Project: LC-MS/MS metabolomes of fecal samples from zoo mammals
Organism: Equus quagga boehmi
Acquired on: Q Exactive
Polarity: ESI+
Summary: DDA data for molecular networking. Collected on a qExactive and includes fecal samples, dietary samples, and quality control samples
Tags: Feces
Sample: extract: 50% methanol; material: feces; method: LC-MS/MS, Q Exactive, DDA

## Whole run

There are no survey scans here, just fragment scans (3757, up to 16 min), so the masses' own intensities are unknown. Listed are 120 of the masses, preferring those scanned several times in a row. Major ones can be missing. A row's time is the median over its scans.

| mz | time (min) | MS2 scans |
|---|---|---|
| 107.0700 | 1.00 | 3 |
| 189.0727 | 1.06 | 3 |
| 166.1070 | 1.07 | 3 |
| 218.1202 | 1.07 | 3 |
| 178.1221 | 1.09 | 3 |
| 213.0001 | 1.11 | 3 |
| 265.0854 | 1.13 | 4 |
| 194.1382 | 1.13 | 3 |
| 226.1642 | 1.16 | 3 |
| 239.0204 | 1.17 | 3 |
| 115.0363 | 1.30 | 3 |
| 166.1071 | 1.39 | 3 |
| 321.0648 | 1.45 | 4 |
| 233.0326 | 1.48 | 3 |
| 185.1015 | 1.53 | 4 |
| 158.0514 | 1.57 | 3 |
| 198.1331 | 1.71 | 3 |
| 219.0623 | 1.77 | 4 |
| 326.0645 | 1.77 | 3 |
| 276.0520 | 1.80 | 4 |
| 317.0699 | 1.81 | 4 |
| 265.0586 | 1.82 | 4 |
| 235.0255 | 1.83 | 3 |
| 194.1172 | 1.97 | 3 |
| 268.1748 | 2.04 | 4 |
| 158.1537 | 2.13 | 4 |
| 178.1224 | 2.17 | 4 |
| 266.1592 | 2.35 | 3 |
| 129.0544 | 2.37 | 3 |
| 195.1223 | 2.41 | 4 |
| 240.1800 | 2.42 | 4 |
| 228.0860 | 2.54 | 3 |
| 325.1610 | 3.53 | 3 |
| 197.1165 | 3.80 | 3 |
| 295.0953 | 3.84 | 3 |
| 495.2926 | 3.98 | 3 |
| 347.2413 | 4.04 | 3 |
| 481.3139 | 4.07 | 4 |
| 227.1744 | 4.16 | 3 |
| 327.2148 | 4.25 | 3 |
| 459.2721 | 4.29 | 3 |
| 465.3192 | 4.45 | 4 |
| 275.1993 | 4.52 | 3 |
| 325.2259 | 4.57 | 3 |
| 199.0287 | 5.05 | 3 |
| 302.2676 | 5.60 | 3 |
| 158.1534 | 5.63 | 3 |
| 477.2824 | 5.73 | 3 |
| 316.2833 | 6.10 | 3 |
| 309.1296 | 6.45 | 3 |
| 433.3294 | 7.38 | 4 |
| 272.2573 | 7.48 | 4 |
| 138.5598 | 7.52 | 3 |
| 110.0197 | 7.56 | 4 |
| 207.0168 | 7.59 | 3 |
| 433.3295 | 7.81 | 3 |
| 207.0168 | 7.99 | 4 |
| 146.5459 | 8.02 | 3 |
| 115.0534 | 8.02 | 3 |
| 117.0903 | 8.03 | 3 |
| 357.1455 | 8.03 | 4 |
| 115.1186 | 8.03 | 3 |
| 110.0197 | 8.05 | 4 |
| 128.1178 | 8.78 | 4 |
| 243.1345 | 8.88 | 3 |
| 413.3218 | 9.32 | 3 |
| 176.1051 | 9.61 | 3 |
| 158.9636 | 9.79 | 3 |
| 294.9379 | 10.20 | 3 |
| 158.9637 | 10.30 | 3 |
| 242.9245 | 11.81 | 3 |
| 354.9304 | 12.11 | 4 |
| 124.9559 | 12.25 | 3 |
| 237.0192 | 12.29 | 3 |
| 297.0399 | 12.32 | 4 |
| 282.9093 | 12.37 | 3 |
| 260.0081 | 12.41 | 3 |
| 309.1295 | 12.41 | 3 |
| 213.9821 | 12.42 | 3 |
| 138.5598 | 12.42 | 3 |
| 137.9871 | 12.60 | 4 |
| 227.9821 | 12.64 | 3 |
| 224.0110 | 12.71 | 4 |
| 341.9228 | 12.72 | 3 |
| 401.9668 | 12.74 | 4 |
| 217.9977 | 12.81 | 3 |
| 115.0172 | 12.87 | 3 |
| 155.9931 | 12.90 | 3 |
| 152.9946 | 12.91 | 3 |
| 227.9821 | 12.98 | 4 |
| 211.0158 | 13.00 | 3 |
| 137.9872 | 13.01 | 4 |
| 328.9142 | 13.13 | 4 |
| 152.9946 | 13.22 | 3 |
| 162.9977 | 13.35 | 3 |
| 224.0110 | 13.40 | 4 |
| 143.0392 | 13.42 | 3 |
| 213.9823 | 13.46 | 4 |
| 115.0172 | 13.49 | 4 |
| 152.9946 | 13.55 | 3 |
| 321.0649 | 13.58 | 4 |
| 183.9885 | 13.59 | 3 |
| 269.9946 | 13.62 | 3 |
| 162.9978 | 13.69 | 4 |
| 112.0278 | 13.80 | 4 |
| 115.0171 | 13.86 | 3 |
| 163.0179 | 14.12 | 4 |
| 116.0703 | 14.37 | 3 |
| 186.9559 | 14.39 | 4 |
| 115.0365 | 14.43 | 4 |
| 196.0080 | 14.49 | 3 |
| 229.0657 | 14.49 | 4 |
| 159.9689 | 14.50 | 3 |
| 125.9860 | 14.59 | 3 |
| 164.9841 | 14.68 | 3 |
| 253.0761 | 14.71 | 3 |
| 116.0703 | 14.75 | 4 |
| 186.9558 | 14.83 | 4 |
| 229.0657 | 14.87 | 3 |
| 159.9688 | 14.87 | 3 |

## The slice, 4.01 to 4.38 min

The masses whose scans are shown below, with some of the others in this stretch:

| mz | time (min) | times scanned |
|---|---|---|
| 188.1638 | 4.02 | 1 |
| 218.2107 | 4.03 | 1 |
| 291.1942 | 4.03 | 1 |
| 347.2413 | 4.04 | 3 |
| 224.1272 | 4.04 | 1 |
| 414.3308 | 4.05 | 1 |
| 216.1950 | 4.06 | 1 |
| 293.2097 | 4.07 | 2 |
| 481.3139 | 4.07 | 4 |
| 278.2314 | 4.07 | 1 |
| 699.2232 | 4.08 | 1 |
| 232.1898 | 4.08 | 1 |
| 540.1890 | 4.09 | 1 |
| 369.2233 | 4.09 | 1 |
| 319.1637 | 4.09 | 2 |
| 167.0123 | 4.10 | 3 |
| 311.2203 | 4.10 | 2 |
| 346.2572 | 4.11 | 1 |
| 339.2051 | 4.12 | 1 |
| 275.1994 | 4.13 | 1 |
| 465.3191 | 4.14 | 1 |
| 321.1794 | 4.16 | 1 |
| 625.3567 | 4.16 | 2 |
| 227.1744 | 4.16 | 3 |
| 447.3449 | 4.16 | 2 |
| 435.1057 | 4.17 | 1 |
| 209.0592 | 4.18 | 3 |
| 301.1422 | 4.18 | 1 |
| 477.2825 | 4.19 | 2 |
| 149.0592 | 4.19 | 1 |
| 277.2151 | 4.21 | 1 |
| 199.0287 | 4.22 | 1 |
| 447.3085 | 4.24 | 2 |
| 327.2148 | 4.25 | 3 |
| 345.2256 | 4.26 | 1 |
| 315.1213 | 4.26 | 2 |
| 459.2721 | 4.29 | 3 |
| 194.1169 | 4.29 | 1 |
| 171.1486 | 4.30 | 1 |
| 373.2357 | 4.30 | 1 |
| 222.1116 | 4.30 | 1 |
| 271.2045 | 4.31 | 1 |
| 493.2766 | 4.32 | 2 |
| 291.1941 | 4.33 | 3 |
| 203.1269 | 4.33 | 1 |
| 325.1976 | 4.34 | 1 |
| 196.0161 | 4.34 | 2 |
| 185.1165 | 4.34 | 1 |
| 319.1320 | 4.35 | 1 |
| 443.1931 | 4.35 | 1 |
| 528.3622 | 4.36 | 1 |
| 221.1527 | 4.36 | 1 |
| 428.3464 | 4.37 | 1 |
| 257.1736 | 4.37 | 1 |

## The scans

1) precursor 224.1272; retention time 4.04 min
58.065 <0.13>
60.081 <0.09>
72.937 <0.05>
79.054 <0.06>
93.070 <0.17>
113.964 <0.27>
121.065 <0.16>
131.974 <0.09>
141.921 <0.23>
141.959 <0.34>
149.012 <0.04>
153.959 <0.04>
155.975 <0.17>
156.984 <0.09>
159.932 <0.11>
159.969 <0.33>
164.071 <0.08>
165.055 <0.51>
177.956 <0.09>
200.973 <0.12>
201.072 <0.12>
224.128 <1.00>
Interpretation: Composition C12H18NO3+; not identified further. This scan alone may not settle the call.

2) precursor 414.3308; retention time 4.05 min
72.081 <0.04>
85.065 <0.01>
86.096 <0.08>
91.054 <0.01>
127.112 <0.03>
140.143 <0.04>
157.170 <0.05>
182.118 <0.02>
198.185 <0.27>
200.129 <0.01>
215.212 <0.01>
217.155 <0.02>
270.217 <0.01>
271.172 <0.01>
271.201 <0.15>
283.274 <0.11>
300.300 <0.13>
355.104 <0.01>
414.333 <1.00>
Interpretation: C22H44N3O4+; most likely C22H43N3O4 as [M+H]+. No structure assigned. Confidence 0.97. Class: Fatty Acyls.
Peak formulas, by exact mass:
  72.081 C4H10N+
  86.096 C5H12N+
  127.112 C8H15O+
  140.143 C9H18N+
  157.170 C9H21N2+
  182.118 C10H16NO2+
  198.185 C12H24NO+
  217.155 C10H21N2O3+
  270.217 C14H28N3O2+
  271.201 C14H27N2O3+
  283.274 C17H35N2O+
  300.300 C17H38N3O+
  414.333 C22H44N3O4+ precursor

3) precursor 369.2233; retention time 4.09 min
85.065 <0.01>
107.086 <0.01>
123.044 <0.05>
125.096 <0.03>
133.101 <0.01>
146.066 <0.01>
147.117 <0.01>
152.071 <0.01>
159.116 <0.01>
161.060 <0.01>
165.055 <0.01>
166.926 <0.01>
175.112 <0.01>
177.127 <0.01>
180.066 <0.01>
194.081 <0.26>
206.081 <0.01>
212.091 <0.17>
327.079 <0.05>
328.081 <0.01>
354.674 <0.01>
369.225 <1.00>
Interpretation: Best ion formula, uncertain: C18H34NaO6+. Another ion of the same compound would help confirm this.

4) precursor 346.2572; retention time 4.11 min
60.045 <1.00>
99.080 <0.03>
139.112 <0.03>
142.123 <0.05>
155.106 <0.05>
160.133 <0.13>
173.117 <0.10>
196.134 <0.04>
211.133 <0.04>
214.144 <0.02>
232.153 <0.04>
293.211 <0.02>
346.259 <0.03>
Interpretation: C18H36NO5+; most likely C18H35NO5 as [M+H]+. No structure assigned. This scan alone may not settle the call. Confidence 0.86.
Possible structures for C18H35NO5 [M+H]+ (probability):
  Broussonetine D, O=C(CCCCO)CCCCCCCCC1NC(CO)C(O)C1O (0.25)
  OCCCC(O)CCCCCC=CCCC1NC(CO)C(O)C1O (in silico) (0.05)
  none of these (0.70)
Peak formulas, by exact mass:
  60.045 C2H6NO+
  142.123 C8H16NO+
  155.106 C9H15O2+
  160.133 C8H18NO2+
  173.117 C9H17O3+
  346.259 C18H36NO5+ precursor

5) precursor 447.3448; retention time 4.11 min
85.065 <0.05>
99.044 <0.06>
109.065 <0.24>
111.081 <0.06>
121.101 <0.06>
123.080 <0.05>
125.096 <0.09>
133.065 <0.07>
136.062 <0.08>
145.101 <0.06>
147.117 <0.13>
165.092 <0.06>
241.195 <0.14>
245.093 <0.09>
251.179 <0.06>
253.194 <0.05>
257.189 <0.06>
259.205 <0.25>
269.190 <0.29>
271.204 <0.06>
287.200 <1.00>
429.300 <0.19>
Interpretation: Best ion formula, uncertain: C28H47O4+. This scan alone may not settle the call. Confidence 0.79.
Possible structures for C28H46O4 [M+H]+ (probability):
  CC(C=CC(C)C1CC(O)C2=C3CC(O)C4CC(O)CCC4(C)C3CCC21C)C(C)CO (0.12)
  none of these (0.88)
Peak formulas, by exact mass:
  85.065 C5H9O+
  99.044 C5H7O2+
  109.065 C7H9O+
  111.081 C7H11O+
  121.101 C9H13+
  123.080 C8H11O+
  125.096 C8H13O+
  133.065 C9H9O+
  145.101 C11H13+
  147.117 C11H15+
  165.092 C10H13O2+
  241.195 C18H25+
  257.189 C18H25O+
  259.205 C18H27O+
  271.204 C19H27O+
  287.200 C19H27O2+

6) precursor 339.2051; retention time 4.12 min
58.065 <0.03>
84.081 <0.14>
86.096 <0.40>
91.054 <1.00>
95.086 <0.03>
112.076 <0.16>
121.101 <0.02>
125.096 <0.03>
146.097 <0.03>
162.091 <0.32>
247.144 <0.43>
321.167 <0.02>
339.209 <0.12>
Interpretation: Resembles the [M]+ spectrum of Denatonium (CC[N+](CC)(CC(=O)Nc1c(C)cccc1C)Cc1ccccc1, m/z 325.2274); the precursor differs by +O -H2. That gives C21H27N2O2+. Reads as CH2 oxidized to a carbonyl. The scaffold is a hypothesis.
Peak formulas, by exact mass:
  58.065 C3H8N+
  84.081 C5H10N+
  86.096 C5H12N+
  91.054 C7H7+
  112.076 C6H10NO+
  162.091 C10H12NO+
  247.144 C14H19N2O2+ (C7H8 lost)
  339.209 C21H27N2O2+ precursor

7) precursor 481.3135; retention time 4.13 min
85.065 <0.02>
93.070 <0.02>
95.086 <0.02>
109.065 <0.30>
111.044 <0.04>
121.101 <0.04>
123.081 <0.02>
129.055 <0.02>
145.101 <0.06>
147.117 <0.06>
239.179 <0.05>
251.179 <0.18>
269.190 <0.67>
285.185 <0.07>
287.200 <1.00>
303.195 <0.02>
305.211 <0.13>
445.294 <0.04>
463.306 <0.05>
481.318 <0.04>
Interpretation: C27H45O7+; most likely C27H44O7 as [M+H]+. No structure assigned. Confidence 0.91.
Peak formulas, by exact mass:
  109.065 C7H9O+
  111.044 C6H7O2+
  121.101 C9H13+
  145.101 C11H13+
  147.117 C11H15+
  239.179 C18H23+
  251.179 C19H23+
  287.200 C19H27O2+
  305.211 C19H29O3+
  445.294 C27H41O5+ (2 H2O lost)
  463.306 C27H43O6+ (H2O lost)
  481.318 C27H45O7+ precursor

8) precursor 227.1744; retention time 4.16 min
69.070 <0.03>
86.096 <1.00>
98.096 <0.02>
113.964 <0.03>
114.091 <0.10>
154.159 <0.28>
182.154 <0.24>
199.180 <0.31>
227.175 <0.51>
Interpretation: Tentatively Cyclo(L-leucyl-leucyl), CC(C)CC1NC(=O)C(CC(C)C)NC1=O or a related isomer (C12H22N2O2, [M+H]+). Confidence 0.51. Class: Carboxylic acids and derivatives.
Peak formulas, by exact mass:
  86.096 C5H12N+
  114.091 C6H12NO+
  154.159 C10H20N+ (C2H3NO2 lost)
  182.154 C11H20NO+ (CH3NO lost)
  199.180 C11H23N2O+ (CO lost)
  227.175 C12H23N2O2+ precursor

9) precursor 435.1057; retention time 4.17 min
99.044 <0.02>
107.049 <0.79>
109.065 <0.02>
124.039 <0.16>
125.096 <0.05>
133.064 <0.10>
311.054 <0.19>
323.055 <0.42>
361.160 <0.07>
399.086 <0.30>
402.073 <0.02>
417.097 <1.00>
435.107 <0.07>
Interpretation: C24H19O8+; most likely C24H18O8 as [M+H]+. No structure assigned. Confidence 0.77.
Peak formulas, by exact mass:
  107.049 C7H7O+
  133.064 C9H9O+
  311.054 C17H11O6+
  323.055 C18H11O6+
  399.086 C24H15O6+ (2 H2O lost)
  417.097 C24H17O7+ (H2O lost)
  435.107 C24H19O8+ precursor

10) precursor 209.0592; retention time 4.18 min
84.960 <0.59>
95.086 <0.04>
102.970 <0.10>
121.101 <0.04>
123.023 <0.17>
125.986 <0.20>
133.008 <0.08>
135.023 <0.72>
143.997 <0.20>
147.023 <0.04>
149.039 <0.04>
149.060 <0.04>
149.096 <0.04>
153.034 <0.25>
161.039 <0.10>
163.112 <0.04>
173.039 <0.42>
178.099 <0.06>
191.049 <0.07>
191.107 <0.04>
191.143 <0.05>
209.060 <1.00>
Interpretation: Mass differences fit 2 H2O to 173.039. By mass alone: 95.086 C7H11+.

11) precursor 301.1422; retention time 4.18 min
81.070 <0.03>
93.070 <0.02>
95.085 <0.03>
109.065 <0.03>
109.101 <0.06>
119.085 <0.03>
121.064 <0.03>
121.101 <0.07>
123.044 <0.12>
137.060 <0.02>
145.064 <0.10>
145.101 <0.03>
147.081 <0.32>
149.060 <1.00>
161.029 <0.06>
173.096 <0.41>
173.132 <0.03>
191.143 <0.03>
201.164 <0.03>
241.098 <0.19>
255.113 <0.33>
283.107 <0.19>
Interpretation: Composition C18H21O4+; not identified further. Confidence 0.94.
Peak formulas, by exact mass:
  109.101 C8H13+
  121.101 C9H13+
  123.044 C7H7O2+
  145.064 C10H9O+
  147.081 C10H11O+
  149.060 C9H9O2+
  173.096 C12H13O+

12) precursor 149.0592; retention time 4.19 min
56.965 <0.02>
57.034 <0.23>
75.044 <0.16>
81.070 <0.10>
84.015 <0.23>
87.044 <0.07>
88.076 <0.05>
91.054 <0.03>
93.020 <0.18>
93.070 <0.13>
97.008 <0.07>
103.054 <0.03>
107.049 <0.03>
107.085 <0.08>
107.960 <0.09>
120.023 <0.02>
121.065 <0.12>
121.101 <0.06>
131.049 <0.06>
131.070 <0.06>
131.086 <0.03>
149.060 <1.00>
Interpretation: Composition C9H9O2+; not identified further.

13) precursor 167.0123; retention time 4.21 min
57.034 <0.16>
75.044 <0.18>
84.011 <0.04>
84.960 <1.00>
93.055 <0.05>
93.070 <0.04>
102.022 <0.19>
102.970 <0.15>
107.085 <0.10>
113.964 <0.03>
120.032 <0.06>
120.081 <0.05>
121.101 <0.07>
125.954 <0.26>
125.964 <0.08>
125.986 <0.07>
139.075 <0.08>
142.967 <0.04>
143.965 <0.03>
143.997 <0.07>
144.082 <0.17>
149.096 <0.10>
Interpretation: Likely calcium adduct ion: CaC5H7N2O2+. Confidence 0.60.

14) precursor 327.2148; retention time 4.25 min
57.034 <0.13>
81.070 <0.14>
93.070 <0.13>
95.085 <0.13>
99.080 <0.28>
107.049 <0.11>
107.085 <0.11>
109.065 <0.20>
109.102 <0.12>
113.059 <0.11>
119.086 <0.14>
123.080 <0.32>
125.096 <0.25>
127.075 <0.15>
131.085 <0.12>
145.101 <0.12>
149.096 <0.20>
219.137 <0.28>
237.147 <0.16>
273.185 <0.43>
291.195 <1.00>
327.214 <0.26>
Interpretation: C18H31O5+; most likely C18H30O5 as [M+H]+. No structure assigned. Confidence 0.83.
Peak formulas, by exact mass:
  57.034 C3H5O+
  81.070 C6H9+
  93.070 C7H9+
  95.085 C7H11+
  99.080 C6H11O+
  107.049 C7H7O+
  107.085 C8H11+
  109.065 C7H9O+
  109.102 C8H13+
  113.059 C6H9O2+
  119.086 C9H11+
  123.080 C8H11O+
  125.096 C8H13O+
  127.075 C7H11O2+
  131.085 C10H11+
  145.101 C11H13+
  149.096 C10H13O+
  273.185 C18H25O2+ (3 H2O lost)
  291.195 C18H27O3+ (2 H2O lost)
  327.214 C18H31O5+ precursor

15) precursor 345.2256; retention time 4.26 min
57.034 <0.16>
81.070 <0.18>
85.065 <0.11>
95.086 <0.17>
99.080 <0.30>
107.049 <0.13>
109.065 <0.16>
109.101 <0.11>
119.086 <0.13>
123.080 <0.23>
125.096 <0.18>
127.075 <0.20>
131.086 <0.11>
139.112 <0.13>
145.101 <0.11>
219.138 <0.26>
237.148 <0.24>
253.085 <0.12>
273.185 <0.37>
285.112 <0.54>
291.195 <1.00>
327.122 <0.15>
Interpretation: C18H33O6+; most likely C18H32O6 as [M+H]+. No structure assigned. Confidence 0.91.
Possible structures for C18H32O6 [M+H]+ (probability):
  delta14-9-PhytoF, CCC(O)C=CC(O)C1CC(O)C(CCCCCCCC(=O)O)O1 (0.07)
  FA 18:2+4O, CCC(O)C1CC(O)C(C=CC(O)CCCCCCCC(=O)O)O1 (0.05)
  delta14-10-PhytoF, CCC(O)C=CC1OC(C(O)CCCCCCCC(=O)O)CC1O (0.04)
  none of these (0.84)
Peak formulas, by exact mass:
  57.034 C3H5O+
  81.070 C6H9+
  85.065 C5H9O+
  95.086 C7H11+
  99.080 C6H11O+
  107.049 C7H7O+
  109.065 C7H9O+
  109.101 C8H13+
  119.086 C9H11+
  123.080 C8H11O+
  125.096 C8H13O+
  127.075 C7H11O2+
  131.086 C10H11+
  139.112 C9H15O+
  145.101 C11H13+
  273.185 C18H25O2+
  291.195 C18H27O3+ (3 H2O lost)

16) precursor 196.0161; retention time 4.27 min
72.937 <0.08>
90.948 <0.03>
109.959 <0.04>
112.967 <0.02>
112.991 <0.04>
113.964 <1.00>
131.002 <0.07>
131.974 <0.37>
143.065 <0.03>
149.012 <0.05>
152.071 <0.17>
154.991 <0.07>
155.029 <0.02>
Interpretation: Likely iron adduct ion: FeC6H10N3O+. Confidence 0.86.

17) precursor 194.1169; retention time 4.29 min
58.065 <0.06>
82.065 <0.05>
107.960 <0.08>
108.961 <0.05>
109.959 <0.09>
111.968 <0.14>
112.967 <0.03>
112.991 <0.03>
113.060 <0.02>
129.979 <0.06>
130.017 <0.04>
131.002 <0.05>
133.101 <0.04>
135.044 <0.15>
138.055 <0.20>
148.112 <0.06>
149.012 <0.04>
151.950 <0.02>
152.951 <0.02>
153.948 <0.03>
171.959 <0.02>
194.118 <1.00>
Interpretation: C11H16NO2+; most likely C11H15NO2 as [M+H]+. No structure assigned.

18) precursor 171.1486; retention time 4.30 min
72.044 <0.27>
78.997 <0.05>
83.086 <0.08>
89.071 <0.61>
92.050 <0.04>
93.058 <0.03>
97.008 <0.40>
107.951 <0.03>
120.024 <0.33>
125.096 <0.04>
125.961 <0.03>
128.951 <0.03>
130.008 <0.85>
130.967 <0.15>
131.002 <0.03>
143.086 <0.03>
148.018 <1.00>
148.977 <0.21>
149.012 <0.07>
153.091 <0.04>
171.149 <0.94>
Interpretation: C9H19N2O+; most likely C9H18N2O as [M+H]+. No structure assigned. Some main peaks are unassigned, so the spectrum may be mixed.

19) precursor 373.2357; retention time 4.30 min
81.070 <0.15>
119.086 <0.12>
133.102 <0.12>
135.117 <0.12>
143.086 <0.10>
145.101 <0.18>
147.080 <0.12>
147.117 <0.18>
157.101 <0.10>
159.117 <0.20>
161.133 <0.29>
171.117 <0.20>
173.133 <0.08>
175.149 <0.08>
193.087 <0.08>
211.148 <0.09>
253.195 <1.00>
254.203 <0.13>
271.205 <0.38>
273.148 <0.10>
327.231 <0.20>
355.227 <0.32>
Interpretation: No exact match. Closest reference: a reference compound, CC1(C(=O)O)CCCC2(C)C1CCC13CC(CCC21)C1(CO)OC31 ([M+H-H2O]+ 317.2111), shifted by +56.0262 (+C3H4O). That gives C23H33O4+. The link is tentative.
Peak formulas, by exact mass:
  81.070 C6H9+
  119.086 C9H11+
  133.102 C10H13+
  135.117 C10H15+
  143.086 C11H11+
  145.101 C11H13+
  147.080 C10H11O+
  147.117 C11H15+
  157.101 C12H13+
  159.117 C12H15+
  171.117 C13H15+
  173.133 C13H17+
  211.148 C16H19+
  253.195 C19H25+
  254.203 C19H26+•
  271.205 C19H27O+
  327.231 C22H31O2+ (CH2O2 lost)
  355.227 C23H31O3+ (H2O lost)

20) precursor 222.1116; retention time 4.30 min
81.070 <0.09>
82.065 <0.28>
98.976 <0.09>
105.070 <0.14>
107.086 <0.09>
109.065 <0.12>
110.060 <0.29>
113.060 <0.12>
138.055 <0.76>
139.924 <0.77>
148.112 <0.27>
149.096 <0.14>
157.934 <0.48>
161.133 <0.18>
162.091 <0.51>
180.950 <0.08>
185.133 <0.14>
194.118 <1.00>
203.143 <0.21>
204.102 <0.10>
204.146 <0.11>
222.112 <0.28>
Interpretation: Composition C12H16NO3+; not identified further. Confidence 0.99.
Peak formulas, by exact mass:
  81.070 C6H9+
  82.065 C5H8N+
  105.070 C8H9+
  107.086 C8H11+
  109.065 C7H9O+
  110.060 C6H8NO+
  113.060 C6H9O2+
  138.055 C7H8NO2+ (C5H8O lost)
  148.112 C10H14N+ (C2H2O3 lost)
  149.096 C10H13O+ (C2H3NO2 lost)
  162.091 C10H12NO+ (C2H4O2 lost)
  194.118 C11H16NO2+ (CO lost)
  204.102 C12H14NO2+ (H2O lost)
  222.112 C12H16NO3+ precursor

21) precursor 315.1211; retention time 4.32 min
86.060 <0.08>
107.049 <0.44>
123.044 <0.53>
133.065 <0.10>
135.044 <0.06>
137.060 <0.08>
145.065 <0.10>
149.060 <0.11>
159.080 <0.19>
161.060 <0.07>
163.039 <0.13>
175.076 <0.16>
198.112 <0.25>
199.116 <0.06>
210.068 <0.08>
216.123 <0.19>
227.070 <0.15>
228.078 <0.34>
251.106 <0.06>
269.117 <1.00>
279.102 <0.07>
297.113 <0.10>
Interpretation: C18H19O5+; most likely C18H18O5 as [M+H]+. No structure assigned. Confidence 0.97.
Peak formulas, by exact mass:
  107.049 C7H7O+
  123.044 C7H7O2+
  133.065 C9H9O+
  135.044 C8H7O2+
  137.060 C8H9O2+
  145.065 C10H9O+
  149.060 C9H9O2+
  159.080 C11H11O+
  161.060 C10H9O2+
  163.039 C9H7O3+
  175.076 C11H11O2+
  227.070 C14H11O3+ (C4H8O2 lost)
  228.078 C14H12O3+•
  251.106 C17H15O2+ (CH2O2 + H2O lost)
  269.117 C17H17O3+ (CH2O2 lost)
  279.102 C18H15O3+ (2 H2O lost)
  297.113 C18H17O4+ (H2O lost)

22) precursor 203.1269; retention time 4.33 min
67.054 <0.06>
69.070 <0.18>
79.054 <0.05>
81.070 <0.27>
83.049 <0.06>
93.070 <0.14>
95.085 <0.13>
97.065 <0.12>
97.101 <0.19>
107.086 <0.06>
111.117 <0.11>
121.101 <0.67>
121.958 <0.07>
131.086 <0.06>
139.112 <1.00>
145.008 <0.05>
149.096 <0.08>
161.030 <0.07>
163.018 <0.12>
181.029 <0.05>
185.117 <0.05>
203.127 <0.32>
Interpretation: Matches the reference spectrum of Sebacic acid. Formula C10H18O4, ion [M+H]+, structure O=C(O)CCCCCCCCC(=O)O.
Peak formulas, by exact mass:
  67.054 C5H7+
  69.070 C5H9+
  79.054 C6H7+
  81.070 C6H9+
  83.049 C5H7O+
  93.070 C7H9+
  95.085 C7H11+
  97.065 C6H9O+
  97.101 C7H13+
  107.086 C8H11+
  111.117 C8H15+ (C2H4O4 lost)
  121.101 C9H13+
  131.086 C10H11+
  139.112 C9H15O+ (CH2O2 + H2O lost)
  149.096 C10H13O+ (3 H2O lost)
  203.127 C10H19O4+ precursor

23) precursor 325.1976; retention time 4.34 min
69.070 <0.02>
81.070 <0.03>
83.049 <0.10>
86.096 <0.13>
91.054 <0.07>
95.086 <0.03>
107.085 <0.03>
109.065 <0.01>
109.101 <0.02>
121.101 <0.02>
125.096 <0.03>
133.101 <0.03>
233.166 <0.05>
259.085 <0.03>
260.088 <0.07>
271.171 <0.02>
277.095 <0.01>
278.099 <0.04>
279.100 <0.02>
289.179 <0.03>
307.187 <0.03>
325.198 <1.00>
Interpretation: Mass differences fit H2O to 307.187. By mass alone: 133.101 C10H13+, 125.096 C8H13O+, 121.101 C9H13+, 109.101 C8H13+, 109.065 C7H9O+, 107.085 C8H11+, 95.086 C7H11+, 91.054 C7H7+, 86.096 C5H12N+, 83.049 C5H7O+, 81.070 C6H9+, 69.070 C5H9+.

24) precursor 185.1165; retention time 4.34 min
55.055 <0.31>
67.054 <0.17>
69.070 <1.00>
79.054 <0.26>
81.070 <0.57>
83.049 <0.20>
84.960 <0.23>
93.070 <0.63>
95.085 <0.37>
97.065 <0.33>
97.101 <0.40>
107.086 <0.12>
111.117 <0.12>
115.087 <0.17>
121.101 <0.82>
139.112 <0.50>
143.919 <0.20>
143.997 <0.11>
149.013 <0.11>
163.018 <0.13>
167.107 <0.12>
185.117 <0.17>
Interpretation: Comes out with scan 22, and the two masses fit one molecule, C10H18O4, as [M+H]+ there and [M+H-H2O]+ here. That would make the ion C10H17O3+.
Peak formulas, by exact mass:
  55.055 C4H7+
  67.054 C5H7+
  69.070 C5H9+
  79.054 C6H7+
  81.070 C6H9+
  83.049 C5H7O+
  93.070 C7H9+ (C3H8O3 lost)
  95.085 C7H11+ (C3H6O3 lost)
  97.065 C6H9O+ (C4H8O2 lost)
  97.101 C7H13+ (C3H4O3 lost)
  111.117 C8H15+ (C2H2O3 lost)
  121.101 C9H13+ (CH2O2 + H2O lost)
  139.112 C9H15O+ (CH2O2 lost)
  167.107 C10H15O2+ (H2O lost)
  185.117 C10H17O3+ precursor

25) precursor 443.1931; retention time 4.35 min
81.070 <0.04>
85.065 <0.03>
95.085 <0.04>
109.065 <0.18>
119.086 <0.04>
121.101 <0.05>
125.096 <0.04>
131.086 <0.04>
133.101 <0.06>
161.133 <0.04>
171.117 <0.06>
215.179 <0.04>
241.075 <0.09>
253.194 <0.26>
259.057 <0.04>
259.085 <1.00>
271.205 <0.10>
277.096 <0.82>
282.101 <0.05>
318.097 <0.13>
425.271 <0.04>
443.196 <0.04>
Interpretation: By mass alone: 171.117 C13H15+, 133.101 C10H13+, 109.065 C7H9O+.

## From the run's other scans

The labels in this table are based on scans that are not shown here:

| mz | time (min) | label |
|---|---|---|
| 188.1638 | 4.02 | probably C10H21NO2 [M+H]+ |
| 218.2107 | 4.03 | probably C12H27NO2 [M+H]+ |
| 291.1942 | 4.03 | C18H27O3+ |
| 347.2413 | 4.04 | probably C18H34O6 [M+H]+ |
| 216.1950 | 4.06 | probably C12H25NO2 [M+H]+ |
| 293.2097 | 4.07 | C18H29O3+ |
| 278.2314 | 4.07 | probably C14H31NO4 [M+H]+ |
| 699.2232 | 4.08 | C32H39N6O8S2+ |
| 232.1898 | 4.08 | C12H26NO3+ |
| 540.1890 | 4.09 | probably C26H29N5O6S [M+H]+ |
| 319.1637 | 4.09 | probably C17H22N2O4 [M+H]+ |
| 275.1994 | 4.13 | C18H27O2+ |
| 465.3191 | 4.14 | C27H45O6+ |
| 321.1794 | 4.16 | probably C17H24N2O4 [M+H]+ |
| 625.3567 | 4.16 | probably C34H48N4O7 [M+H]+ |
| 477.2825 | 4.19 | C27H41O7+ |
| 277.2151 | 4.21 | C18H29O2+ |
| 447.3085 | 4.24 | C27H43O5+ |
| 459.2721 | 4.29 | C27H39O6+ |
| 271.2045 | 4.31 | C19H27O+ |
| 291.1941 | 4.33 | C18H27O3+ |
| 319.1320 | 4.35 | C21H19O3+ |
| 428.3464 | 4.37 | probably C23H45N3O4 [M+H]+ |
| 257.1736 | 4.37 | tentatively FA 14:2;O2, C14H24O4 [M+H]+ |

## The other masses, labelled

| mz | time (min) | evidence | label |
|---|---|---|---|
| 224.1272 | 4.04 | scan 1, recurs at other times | probably C12H18NO3+ (perhaps background, or a peak's tail) |
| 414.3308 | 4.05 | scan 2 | probably C22H43N3O4 [M+H]+ |
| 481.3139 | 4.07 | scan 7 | probably C27H44O7 [M+H]+ |
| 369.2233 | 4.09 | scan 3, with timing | probably [M+Na]+ of the molecule that gives 347.2413 (C18H34O6) |
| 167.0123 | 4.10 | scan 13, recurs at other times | probably a calcium adduct ion (perhaps background, or a peak's tail) |
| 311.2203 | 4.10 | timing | probably [M+H-2H2O]+ of the molecule that gives 347.2413 (C18H34O6) |
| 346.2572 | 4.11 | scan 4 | probably C18H35NO5 [M+H]+ |
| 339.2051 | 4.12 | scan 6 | C21H27N2O2+ |
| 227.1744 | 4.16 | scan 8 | tentatively Cyclo(L-leucyl-leucyl) or an isomer, C12H22N2O2 [M+H]+ |
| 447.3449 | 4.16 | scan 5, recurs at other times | tentatively C28H47O4+ (perhaps background, or a peak's tail) |
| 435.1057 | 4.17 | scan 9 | probably C24H18O8 [M+H]+ |
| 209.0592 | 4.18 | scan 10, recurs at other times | not assigned (perhaps background, or a peak's tail) |
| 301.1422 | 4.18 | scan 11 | C18H21O4+ |
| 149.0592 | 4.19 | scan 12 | probably C9H9O2+ |
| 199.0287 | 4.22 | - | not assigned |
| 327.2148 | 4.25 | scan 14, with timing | probably [M+H-H2O]+ of the molecule that gives 345.2256 (C18H32O6) |
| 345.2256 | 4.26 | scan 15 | probably C18H32O6 [M+H]+ |
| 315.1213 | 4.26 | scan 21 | probably C18H18O5 [M+H]+ |
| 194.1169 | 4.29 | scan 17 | probably C11H15NO2 [M+H]+ |
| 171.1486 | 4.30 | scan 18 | probably C9H18N2O [M+H]+ (the spectrum may be mixed) |
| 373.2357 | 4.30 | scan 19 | C23H33O4+ |
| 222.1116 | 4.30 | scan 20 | C12H16NO3+ |
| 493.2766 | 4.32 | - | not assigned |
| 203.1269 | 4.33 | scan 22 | putatively Sebacic acid, C10H18O4 [M+H]+ |
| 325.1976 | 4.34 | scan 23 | not assigned |
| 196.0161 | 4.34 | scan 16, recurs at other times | probably an iron adduct ion (perhaps background, or a peak's tail) |
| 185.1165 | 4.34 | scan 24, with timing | probably [M+H-H2O]+ of the molecule that gives 203.1269 (putatively Sebacic acid) |
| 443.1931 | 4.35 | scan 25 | not assigned |
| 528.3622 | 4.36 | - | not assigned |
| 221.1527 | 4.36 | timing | probably [M+H-2H2O]+ of the molecule that gives 257.1736 (tentatively FA 14:2;O2) |

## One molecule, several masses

- At 4.04 min, 3 masses probably come from one molecule, C18H34O6: 347.2413 [M+H]+, 369.2233 [M+Na]+ and 311.2203 [M+H-2H2O]+.
- At 4.26 min, 2 masses probably come from one molecule, C18H32O6: 345.2256 [M+H]+ and 327.2148 [M+H-H2O]+.
- At 4.33 min, 2 masses probably come from one molecule, putatively Sebacic acid (C10H18O4): 203.1269 [M+H]+ and 185.1165 [M+H-H2O]+.
- At 4.37 min, 2 masses probably come from one molecule, tentatively FA 14:2;O2 (C14H24O4): 257.1736 [M+H]+ and 221.1527 [M+H-2H2O]+.